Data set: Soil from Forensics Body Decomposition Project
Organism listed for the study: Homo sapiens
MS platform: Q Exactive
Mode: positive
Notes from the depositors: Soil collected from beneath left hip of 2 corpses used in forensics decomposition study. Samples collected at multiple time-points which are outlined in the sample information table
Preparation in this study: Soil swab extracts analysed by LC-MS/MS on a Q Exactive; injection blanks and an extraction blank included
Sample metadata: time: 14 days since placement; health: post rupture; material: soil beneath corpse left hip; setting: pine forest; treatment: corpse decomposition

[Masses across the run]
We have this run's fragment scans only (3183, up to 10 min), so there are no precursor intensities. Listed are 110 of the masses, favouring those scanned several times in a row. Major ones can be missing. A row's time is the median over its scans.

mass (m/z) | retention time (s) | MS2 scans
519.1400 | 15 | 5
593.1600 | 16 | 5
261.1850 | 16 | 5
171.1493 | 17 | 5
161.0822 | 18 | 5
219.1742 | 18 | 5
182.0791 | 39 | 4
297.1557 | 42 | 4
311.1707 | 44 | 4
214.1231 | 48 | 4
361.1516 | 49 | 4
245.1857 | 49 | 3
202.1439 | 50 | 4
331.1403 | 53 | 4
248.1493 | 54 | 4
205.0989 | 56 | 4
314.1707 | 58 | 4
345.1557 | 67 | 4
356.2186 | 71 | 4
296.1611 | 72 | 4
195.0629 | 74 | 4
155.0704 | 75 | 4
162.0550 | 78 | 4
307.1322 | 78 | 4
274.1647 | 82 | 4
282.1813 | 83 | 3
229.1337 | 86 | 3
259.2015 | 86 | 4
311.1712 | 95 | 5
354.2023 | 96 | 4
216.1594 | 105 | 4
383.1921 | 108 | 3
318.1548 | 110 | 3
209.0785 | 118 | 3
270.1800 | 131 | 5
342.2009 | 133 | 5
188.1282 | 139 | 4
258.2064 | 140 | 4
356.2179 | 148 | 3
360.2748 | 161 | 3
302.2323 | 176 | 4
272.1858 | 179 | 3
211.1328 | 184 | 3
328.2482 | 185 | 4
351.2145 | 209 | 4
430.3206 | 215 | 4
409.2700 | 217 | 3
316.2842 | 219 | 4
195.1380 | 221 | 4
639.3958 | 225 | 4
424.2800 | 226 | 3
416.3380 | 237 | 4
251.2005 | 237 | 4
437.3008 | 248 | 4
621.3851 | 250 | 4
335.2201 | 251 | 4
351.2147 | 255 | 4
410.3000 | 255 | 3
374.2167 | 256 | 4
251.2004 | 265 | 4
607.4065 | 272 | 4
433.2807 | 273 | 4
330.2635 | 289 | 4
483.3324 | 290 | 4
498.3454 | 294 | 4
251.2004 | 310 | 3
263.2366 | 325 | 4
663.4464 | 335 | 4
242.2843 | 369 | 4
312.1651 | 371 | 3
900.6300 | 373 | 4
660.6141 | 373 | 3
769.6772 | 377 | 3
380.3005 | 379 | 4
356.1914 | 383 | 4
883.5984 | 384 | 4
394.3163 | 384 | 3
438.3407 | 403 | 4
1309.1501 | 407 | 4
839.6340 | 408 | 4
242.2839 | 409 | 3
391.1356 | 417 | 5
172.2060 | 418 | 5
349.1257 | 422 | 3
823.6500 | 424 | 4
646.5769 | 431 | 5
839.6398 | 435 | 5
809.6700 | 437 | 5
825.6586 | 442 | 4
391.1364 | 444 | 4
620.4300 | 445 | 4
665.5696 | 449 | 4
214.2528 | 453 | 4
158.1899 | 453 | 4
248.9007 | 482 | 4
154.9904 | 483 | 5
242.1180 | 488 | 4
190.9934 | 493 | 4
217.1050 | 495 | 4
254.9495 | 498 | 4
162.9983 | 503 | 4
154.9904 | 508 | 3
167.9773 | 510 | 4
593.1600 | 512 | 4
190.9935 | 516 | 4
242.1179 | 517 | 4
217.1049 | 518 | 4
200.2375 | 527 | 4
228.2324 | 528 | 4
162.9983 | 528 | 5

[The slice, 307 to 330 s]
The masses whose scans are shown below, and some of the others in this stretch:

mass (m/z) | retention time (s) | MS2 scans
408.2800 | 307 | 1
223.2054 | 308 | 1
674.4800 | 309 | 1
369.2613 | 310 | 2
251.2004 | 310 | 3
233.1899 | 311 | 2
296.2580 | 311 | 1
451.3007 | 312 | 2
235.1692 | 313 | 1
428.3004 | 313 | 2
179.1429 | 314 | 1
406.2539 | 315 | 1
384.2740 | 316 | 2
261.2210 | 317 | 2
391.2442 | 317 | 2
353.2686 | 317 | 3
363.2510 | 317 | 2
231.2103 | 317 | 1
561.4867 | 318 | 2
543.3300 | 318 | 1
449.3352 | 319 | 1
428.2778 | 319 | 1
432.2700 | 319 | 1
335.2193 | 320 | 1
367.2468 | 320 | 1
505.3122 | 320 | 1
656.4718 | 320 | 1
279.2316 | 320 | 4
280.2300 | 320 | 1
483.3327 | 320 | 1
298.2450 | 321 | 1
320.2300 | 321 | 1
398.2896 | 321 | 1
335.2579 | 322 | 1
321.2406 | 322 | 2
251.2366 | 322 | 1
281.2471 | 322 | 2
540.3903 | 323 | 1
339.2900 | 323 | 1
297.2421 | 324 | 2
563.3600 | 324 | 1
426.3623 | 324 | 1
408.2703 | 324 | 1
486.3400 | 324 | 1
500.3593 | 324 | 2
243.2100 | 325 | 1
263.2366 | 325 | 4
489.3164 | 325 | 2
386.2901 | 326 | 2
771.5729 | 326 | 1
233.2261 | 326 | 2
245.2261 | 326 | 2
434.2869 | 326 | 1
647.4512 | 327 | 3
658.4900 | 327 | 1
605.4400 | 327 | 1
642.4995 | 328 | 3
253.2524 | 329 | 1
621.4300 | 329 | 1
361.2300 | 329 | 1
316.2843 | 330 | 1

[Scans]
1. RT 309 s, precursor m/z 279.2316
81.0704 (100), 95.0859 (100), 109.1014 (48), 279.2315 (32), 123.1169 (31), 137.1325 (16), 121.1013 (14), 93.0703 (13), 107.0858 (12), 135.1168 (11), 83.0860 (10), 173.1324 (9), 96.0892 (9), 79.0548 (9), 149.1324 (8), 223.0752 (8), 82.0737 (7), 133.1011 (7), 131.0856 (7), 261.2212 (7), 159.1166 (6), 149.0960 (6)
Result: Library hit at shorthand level: FA 18:3 | C18H30O2 | [M+H]+. Double-bond position and branching are not determined. Compound class: fatty acid.
Fragment ions: 79.0548 = C6H7+; 81.0704 = C6H9+; 83.0860 = C6H11+; 93.0703 = C7H9+; 95.0859 = C7H11+; 107.0858 = C8H11+; 109.1014 = C8H13+; 123.1169 = C9H15+; 131.0856 = C10H11+; 135.1168 = C10H15+; 137.1325 = C10H17+; 149.0960 = C10H13O+; 149.1324 = C11H17+; 261.2212 = C18H29O+; 279.2315 = precursor

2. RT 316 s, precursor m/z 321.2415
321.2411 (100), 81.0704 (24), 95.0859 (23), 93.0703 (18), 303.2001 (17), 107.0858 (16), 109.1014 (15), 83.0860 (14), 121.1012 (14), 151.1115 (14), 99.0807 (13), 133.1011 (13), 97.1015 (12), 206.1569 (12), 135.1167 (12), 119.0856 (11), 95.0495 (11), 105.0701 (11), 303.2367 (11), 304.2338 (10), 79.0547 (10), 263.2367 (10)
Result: Best ion formula, uncertain: C18H34NaO3+. Estimated probability 0.89.
Fragment ions: 79.0547 = C6H7+; 81.0704 = C6H9+; 83.0860 = C6H11+; 93.0703 = C7H9+; 95.0495 = C6H7O+; 95.0859 = C7H11+; 97.1015 = C7H13+; 99.0807 = C6H11O+; 105.0701 = C8H9+; 107.0858 = C8H11+; 109.1014 = C8H13+; 119.0856 = C9H11+; 135.1167 = C10H15+; 151.1115 = C10H15O+; 263.2367 = C18H31O+; 321.2411 = precursor

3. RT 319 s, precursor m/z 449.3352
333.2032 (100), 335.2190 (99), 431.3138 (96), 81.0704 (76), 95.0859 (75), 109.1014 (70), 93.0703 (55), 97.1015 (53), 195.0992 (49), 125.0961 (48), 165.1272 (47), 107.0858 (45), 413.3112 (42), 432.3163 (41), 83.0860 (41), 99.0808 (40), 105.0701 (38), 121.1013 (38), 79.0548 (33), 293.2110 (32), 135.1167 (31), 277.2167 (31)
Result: By mass alone: 135.1167 C10H15+, 109.1014 C8H13+, 107.0858 C8H11+, 105.0701 C8H9+, 99.0808 C6H11O+, 97.1015 C7H13+, 95.0859 C7H11+, 93.0703 C7H9+, 83.0860 C6H11+, 81.0704 C6H9+, 79.0548 C6H7+. No formula scored well. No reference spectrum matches.

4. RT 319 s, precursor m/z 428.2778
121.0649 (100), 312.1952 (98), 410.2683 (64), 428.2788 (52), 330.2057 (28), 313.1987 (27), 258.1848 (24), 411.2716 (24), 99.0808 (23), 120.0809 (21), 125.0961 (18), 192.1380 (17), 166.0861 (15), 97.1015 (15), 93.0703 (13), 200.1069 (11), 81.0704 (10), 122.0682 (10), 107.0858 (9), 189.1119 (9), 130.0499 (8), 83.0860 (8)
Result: Best ion formula, uncertain: C26H38NO4+. Estimated probability 0.70.
Fragment ions: 81.0704 = C6H9+; 83.0860 = C6H11+; 93.0703 = C7H9+; 97.1015 = C7H13+; 99.0808 = C6H11O+; 107.0858 = C8H11+; 120.0809 = C8H10N+; 121.0649 = C8H9O+; 130.0499 = C5H8NO3+; 166.0861 = C9H12NO2+; 189.1119 = C9H17O4+; 192.1380 = C12H18NO+; 200.1069 = C13H14NO+; 258.1848 = C17H24NO+; 312.1952 = C20H26NO2+; 330.2057 = C20H28NO3+; 410.2683 = C26H36NO3+; 428.2788 = precursor

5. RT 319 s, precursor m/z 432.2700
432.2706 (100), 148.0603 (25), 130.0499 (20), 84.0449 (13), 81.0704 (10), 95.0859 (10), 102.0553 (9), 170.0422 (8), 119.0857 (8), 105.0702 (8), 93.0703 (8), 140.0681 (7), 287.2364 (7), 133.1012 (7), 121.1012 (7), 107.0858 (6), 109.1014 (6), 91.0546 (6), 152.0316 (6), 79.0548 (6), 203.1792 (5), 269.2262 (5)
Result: Ion C23H39NNaO5+, likely [M+Na]+ of C23H39NO5; structure open. Estimated probability 0.83. Likely class: Carboxylic acids and derivatives. This ion alone may not settle the call.
Fragment ions: 79.0548 = C6H7+; 81.0704 = C6H9+; 84.0449 = C4H6NO+; 91.0546 = C7H7+; 93.0703 = C7H9+; 95.0859 = C7H11+; 102.0553 = C4H8NO2+; 105.0702 = C8H9+; 107.0858 = C8H11+; 109.1014 = C8H13+; 119.0857 = C9H11+; 130.0499 = C5H8NO3+; 140.0681 = C5H11NNaO2+; 148.0603 = C5H10NO4+; 152.0316 = C5H7NNaO3+; 170.0422 = C5H9NNaO4+; 203.1792 = C15H23+; 269.2262 = C20H29+; 287.2364 = C20H31O+; 432.2706 = precursor

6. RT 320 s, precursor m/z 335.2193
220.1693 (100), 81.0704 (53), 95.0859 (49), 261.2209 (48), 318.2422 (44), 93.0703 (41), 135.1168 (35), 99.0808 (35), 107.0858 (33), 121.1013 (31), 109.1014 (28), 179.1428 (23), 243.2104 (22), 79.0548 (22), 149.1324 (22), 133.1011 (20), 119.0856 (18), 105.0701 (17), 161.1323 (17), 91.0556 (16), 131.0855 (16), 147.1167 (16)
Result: By mass alone: 149.1324 C11H17+, 135.1168 C10H15+, 131.0855 C10H11+, 119.0856 C9H11+, 109.1014 C8H13+, 107.0858 C8H11+, 105.0701 C8H9+, 99.0808 C6H11O+, 95.0859 C7H11+, 93.0703 C7H9+, 81.0704 C6H9+, 79.0548 C6H7+. No formula scored well. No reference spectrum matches.

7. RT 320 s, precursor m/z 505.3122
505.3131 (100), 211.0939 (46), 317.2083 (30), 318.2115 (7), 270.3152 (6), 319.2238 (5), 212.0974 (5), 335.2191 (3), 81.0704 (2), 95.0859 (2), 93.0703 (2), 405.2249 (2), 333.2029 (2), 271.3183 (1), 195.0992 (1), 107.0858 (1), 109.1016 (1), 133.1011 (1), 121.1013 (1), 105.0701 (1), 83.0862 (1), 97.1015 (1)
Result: Ion C27H46NaO7+, likely [M+Na]+ of C27H46O7; structure open. Estimated probability 0.75.
Fragment ions: 81.0704 = C6H9+; 95.0859 = C7H11+; 211.0939 = C9H16NaO4+; 317.2083 = C18H30NaO3+; 319.2238 = C18H32NaO3+; 335.2191 = C18H32NaO4+; 505.3131 = precursor

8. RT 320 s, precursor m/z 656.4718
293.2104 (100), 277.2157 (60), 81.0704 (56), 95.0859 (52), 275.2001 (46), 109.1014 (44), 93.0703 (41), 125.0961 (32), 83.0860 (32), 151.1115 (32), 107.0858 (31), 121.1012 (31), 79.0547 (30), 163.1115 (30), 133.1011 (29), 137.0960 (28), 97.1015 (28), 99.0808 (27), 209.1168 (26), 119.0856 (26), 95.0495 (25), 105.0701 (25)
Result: Best ion formula, uncertain: C36H66NO9+. Estimated probability 0.56.
Fragment ions: 79.0547 = C6H7+; 81.0704 = C6H9+; 83.0860 = C6H11+; 93.0703 = C7H9+; 95.0495 = C6H7O+; 95.0859 = C7H11+; 97.1015 = C7H13+; 99.0808 = C6H11O+; 105.0701 = C8H9+; 107.0858 = C8H11+; 109.1014 = C8H13+; 119.0856 = C9H11+; 137.0960 = C9H13O+; 151.1115 = C10H15O+; 163.1115 = C11H15O+; 209.1168 = C12H17O3+; 275.2001 = C18H27O2+; 277.2157 = C18H29O2+; 293.2104 = C18H29O3+

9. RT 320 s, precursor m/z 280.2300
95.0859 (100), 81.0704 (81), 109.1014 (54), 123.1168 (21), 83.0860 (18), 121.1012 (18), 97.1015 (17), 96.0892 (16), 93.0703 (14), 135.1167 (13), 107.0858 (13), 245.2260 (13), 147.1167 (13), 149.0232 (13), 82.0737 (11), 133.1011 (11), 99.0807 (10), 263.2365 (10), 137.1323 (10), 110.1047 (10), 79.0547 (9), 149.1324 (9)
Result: By mass alone: 79.0547 C6H7+. No formula scored well. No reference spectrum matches.

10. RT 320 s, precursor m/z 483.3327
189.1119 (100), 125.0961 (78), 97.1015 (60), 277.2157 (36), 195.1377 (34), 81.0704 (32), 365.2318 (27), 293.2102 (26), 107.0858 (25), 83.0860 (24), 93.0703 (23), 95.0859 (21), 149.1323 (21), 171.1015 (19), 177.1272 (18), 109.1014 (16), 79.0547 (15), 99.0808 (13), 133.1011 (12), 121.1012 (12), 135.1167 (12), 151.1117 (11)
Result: Best ion formula, uncertain: C27H47O7+. This scan alone may not settle the call. Estimated probability 0.77.
Fragment ions: 79.0547 = C6H7+; 81.0704 = C6H9+; 83.0860 = C6H11+; 93.0703 = C7H9+; 95.0859 = C7H11+; 97.1015 = C7H13+; 99.0808 = C6H11O+; 107.0858 = C8H11+; 109.1014 = C8H13+; 135.1167 = C10H15+; 149.1323 = C11H17+; 151.1117 = C10H15O+; 171.1015 = C9H15O3+; 177.1272 = C12H17O+; 189.1119 = C9H17O4+; 195.1377 = C12H19O2+; 277.2157 = C18H29O2+; 365.2318 = C21H33O5+

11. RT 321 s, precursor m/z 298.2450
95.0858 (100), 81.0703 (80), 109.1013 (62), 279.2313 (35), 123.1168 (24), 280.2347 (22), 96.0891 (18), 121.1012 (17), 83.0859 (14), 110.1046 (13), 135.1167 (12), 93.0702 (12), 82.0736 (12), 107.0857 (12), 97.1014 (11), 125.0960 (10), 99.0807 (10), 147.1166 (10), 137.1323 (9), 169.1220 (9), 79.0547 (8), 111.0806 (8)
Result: Composition C18H33O3+; not identified further. The selected precursor is its M+1 isotope peak. Estimated probability 0.98.

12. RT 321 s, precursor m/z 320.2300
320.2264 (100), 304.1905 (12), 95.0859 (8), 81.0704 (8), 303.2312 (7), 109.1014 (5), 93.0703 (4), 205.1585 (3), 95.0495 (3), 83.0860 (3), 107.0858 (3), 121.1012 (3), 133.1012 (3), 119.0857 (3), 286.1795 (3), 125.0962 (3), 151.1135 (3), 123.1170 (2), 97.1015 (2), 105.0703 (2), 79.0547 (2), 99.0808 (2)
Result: By mass alone: 123.1170 C9H15+, 119.0857 C9H11+, 109.1014 C8H13+, 107.0858 C8H11+, 105.0703 C8H9+, 99.0808 C6H11O+, 97.1015 C7H13+, 95.0859 C7H11+, 95.0495 C6H7O+, 93.0703 C7H9+, 83.0860 C6H11+, 81.0704 C6H9+, 79.0547 C6H7+. No formula scored well. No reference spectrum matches.

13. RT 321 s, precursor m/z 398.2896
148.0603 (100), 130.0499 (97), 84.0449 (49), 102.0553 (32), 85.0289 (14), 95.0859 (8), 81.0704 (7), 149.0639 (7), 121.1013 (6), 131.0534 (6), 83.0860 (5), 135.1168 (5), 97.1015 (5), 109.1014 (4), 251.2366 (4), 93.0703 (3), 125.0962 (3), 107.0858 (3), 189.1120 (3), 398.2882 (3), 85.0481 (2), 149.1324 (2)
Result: A weak lead: FA 17:1 amide of glutamic acid, C22H39NO5, [M+H]+. Estimated probability 0.52.
Fragment ions: 81.0704 = C6H9+; 83.0860 = C6H11+; 84.0449 = C4H6NO+; 85.0289 = C4H5O2+; 95.0859 = C7H11+; 97.1015 = C7H13+; 102.0553 = C4H8NO2+; 109.1014 = C8H13+; 130.0499 = C5H8NO3+; 135.1168 = C10H15+; 148.0603 = C5H10NO4+; 398.2882 = precursor

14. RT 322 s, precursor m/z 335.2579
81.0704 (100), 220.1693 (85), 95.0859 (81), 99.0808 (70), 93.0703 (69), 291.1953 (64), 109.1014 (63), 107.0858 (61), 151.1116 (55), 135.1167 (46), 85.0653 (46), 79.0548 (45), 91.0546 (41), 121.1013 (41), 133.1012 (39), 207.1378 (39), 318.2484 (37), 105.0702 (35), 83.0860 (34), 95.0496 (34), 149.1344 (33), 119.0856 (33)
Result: By mass alone: 135.1167 C10H15+, 119.0856 C9H11+, 109.1014 C8H13+, 107.0858 C8H11+, 105.0702 C8H9+, 99.0808 C6H11O+, 95.0859 C7H11+, 95.0496 C6H7O+, 93.0703 C7H9+, 91.0546 C7H7+, 85.0653 C5H9O+, 83.0860 C6H11+, 81.0704 C6H9+, 79.0548 C6H7+. No formula scored well. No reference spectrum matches.

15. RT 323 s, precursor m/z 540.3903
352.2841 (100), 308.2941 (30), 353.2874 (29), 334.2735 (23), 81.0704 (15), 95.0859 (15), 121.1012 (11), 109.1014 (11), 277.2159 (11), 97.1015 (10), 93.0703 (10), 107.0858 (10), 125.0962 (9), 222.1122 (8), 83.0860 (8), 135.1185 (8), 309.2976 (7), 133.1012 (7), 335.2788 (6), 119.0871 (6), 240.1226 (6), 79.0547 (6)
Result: Ranked ion formulas (unconfirmed): C30H54NO7+, score 0.89. The first would be C30H53NO7 as [M+H]+. If C30H54NO7+: assigned ions: 352.2841 C21H38NO3+, 334.2735 C21H36NO2+, 308.2941 C20H38NO+, 277.2159 C18H29O2+, 240.1226 C12H18NO4+, 222.1122 C12H16NO3+, 109.1014 C8H13+, 107.0858 C8H11+, 97.1015 C7H13+, 95.0859 C7H11+, 93.0703 C7H9+, 83.0860 C6H11+, 81.0704 C6H9+, 79.0547 C6H7+. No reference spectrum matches.

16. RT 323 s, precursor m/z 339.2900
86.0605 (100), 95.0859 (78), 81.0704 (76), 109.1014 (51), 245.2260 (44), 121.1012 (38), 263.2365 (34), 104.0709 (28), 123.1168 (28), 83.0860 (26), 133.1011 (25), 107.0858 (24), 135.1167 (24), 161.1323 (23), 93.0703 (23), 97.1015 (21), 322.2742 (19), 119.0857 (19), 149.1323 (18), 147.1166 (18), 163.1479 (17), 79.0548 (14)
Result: Composition C21H39O3+; not identified further. Estimated probability 0.99. Likely class: Fatty Acyls.
Fragment ions: 79.0548 = C6H7+; 81.0704 = C6H9+; 83.0860 = C6H11+; 93.0703 = C7H9+; 95.0859 = C7H11+; 97.1015 = C7H13+; 107.0858 = C8H11+; 109.1014 = C8H13+; 119.0857 = C9H11+; 123.1168 = C9H15+; 135.1167 = C10H15+; 147.1166 = C11H15+; 149.1323 = C11H17+; 161.1323 = C12H17+; 163.1479 = C12H19+; 245.2260 = C18H29+; 263.2365 = C18H31O+

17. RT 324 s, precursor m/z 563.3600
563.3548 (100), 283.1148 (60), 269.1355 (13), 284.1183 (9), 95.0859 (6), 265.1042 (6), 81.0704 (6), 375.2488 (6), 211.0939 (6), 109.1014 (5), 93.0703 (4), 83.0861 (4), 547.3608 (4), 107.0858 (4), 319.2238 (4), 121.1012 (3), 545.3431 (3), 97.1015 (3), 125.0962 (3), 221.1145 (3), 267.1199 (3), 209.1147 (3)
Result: By mass alone: 109.1014 C8H13+, 107.0858 C8H11+, 97.1015 C7H13+, 95.0859 C7H11+, 93.0703 C7H9+, 83.0861 C6H11+, 81.0704 C6H9+. No formula scored well. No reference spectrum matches.

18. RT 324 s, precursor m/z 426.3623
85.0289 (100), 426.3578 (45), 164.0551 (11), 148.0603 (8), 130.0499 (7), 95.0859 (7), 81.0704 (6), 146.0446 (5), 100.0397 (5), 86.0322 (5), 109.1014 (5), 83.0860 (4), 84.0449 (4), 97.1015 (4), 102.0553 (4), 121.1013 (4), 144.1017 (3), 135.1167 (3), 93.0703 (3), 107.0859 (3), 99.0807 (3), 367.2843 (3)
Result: By mass alone: 130.0499 C5H8NO3+, 100.0397 C4H6NO2+, 95.0859 C7H11+, 85.0289 C4H5O2+, 81.0704 C6H9+. No formula scored well. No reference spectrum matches.

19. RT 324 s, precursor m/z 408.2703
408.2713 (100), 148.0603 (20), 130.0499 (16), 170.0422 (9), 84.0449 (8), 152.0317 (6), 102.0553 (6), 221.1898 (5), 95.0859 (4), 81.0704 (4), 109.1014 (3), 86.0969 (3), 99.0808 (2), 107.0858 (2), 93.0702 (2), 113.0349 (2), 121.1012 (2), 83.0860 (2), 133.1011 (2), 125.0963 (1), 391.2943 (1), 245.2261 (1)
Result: [M+Na]+ of C21H39NO5; a weak lead is N-Palmitoyl glutamic acid, CCCCCCCCCCCCCCCC(=O)NC(CCC(=O)O)C(=O)O or something close to it. This ion alone may not settle the call. Estimated probability 0.66.
Fragment ions: 81.0704 = C6H9+; 83.0860 = C6H11+; 84.0449 = C4H6NO+; 86.0969 = C5H12N+; 93.0702 = C7H9+; 95.0859 = C7H11+; 99.0808 = C6H11O+; 102.0553 = C4H8NO2+; 107.0858 = C8H11+; 109.1014 = C8H13+; 130.0499 = C5H8NO3+; 148.0603 = C5H10NO4+; 152.0317 = C5H7NNaO3+; 170.0422 = C5H9NNaO4+; 221.1898 = C15H25O+; 245.2261 = C18H29+; 408.2713 = precursor

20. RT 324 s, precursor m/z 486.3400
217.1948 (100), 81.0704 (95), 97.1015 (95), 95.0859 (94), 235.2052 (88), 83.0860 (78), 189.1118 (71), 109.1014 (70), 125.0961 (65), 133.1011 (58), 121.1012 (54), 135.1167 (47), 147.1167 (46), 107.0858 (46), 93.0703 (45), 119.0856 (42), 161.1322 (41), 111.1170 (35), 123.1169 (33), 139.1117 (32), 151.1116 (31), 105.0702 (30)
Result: By mass alone: 161.1322 C12H17+, 147.1167 C11H15+, 139.1117 C9H15O+, 135.1167 C10H15+, 123.1169 C9H15+, 119.0856 C9H11+, 111.1170 C8H15+, 109.1014 C8H13+, 107.0858 C8H11+, 105.0702 C8H9+, 97.1015 C7H13+, 95.0859 C7H11+, 93.0703 C7H9+, 83.0860 C6H11+, 81.0704 C6H9+. Ranked ion formulas (unconfirmed): C24H49NNaO7+, score 0.13. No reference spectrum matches.

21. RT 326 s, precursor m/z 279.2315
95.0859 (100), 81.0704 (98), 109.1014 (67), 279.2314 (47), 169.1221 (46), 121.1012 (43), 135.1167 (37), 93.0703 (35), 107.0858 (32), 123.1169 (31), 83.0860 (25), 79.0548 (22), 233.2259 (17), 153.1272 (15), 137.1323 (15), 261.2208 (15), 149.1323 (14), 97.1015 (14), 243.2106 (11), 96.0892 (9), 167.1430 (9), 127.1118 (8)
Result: Composition C18H31O2+; not identified further. Estimated probability 1.00. Likely class: Fatty Acyls.
Fragment ions: 79.0548 = C6H7+; 81.0704 = C6H9+; 83.0860 = C6H11+; 93.0703 = C7H9+; 95.0859 = C7H11+; 97.1015 = C7H13+; 107.0858 = C8H11+; 109.1014 = C8H13+; 123.1169 = C9H15+; 127.1118 = C8H15O+; 135.1167 = C10H15+; 137.1323 = C10H17+; 149.1323 = C11H17+; 153.1272 = C10H17O+; 167.1430 = C11H19O+; 169.1221 = C10H17O2+; 233.2259 = C17H29+; 243.2106 = C18H27+; 261.2208 = C18H29O+; 279.2314 = precursor

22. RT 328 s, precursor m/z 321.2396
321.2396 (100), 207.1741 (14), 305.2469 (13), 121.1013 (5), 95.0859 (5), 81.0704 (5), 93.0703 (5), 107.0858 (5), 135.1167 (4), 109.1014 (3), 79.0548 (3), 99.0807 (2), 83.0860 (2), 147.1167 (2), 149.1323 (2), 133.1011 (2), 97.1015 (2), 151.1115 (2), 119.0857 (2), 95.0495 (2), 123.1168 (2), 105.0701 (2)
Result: Best ion formula, uncertain: C18H34NaO3+. This scan alone may not settle the call. Estimated probability 0.87.
Fragment ions: 79.0548 = C6H7+; 81.0704 = C6H9+; 83.0860 = C6H11+; 93.0703 = C7H9+; 95.0495 = C6H7O+; 95.0859 = C7H11+; 97.1015 = C7H13+; 99.0807 = C6H11O+; 105.0701 = C8H9+; 107.0858 = C8H11+; 109.1014 = C8H13+; 119.0857 = C9H11+; 123.1168 = C9H15+; 135.1167 = C10H15+; 147.1167 = C11H15+; 149.1323 = C11H17+; 151.1115 = C10H15O+; 207.1741 = C14H23O+; 321.2396 = precursor

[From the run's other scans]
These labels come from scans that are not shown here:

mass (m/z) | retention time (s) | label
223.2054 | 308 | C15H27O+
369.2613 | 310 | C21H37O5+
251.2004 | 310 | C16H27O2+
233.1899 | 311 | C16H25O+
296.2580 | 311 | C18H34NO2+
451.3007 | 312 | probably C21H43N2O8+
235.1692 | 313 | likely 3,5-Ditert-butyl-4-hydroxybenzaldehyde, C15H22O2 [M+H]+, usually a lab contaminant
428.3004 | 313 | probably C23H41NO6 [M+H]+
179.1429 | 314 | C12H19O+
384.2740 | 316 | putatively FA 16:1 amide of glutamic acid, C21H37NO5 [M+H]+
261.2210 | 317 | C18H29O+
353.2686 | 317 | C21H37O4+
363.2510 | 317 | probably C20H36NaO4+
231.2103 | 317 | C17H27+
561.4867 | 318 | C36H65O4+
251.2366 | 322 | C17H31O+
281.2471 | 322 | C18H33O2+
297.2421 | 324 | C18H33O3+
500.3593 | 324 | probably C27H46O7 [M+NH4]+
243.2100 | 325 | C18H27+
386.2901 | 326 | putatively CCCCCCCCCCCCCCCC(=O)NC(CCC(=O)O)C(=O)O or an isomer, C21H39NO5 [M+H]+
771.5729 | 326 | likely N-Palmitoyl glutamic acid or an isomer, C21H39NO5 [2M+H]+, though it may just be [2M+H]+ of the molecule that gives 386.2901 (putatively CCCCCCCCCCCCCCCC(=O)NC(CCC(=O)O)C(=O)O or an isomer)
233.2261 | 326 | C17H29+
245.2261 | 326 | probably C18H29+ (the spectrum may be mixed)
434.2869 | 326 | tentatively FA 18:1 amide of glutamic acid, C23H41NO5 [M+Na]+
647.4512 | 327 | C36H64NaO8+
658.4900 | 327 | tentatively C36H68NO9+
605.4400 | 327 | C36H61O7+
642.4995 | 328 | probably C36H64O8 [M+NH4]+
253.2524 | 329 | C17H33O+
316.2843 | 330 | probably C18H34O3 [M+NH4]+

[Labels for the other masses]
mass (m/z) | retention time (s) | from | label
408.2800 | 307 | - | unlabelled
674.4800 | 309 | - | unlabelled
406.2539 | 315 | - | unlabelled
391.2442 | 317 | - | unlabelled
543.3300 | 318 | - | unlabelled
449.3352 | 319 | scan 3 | unlabelled
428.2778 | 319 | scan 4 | tentatively C26H38NO4+
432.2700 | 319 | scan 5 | probably C23H39NO5 [M+Na]+
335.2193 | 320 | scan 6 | unlabelled
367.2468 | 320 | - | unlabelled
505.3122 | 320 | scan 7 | probably C27H46O7 [M+Na]+
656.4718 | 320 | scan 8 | tentatively C36H66NO9+
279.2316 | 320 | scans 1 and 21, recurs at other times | putatively FA 18:3, C18H30O2 [M+H]+ (perhaps background, or a peak's tail)
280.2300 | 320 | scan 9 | unlabelled
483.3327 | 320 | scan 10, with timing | probably [M+H]+ of the molecule that gives 500.3593 (C27H46O7)
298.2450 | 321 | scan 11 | perhaps an isotope peak of C18H33O3+
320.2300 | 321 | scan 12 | unlabelled
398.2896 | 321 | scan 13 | tentatively FA 17:1 amide of glutamic acid, C22H39NO5 [M+H]+
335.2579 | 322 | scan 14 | unlabelled
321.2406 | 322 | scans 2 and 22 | tentatively C18H34NaO3+
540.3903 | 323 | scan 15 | unlabelled
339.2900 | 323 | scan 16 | C21H39O3+
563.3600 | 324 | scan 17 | unlabelled
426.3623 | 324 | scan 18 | unlabelled
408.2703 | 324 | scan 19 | tentatively N-Palmitoyl glutamic acid or an isomer, C21H39NO5 [M+Na]+
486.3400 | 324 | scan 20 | unlabelled
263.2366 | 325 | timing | probably [M+H-2H2O]+ of the molecule that gives 316.2843 (C18H34O3)
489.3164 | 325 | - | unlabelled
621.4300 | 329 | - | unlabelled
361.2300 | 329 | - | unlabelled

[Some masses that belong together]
- At 324 s, 2 masses probably come from one molecule, C27H46O7: 500.3593 [M+NH4]+ and 483.3327 [M+H]+.
- At 330 s, 2 masses probably come from one molecule, C18H34O3: 316.2843 [M+NH4]+ and 263.2366 [M+H-2H2O]+.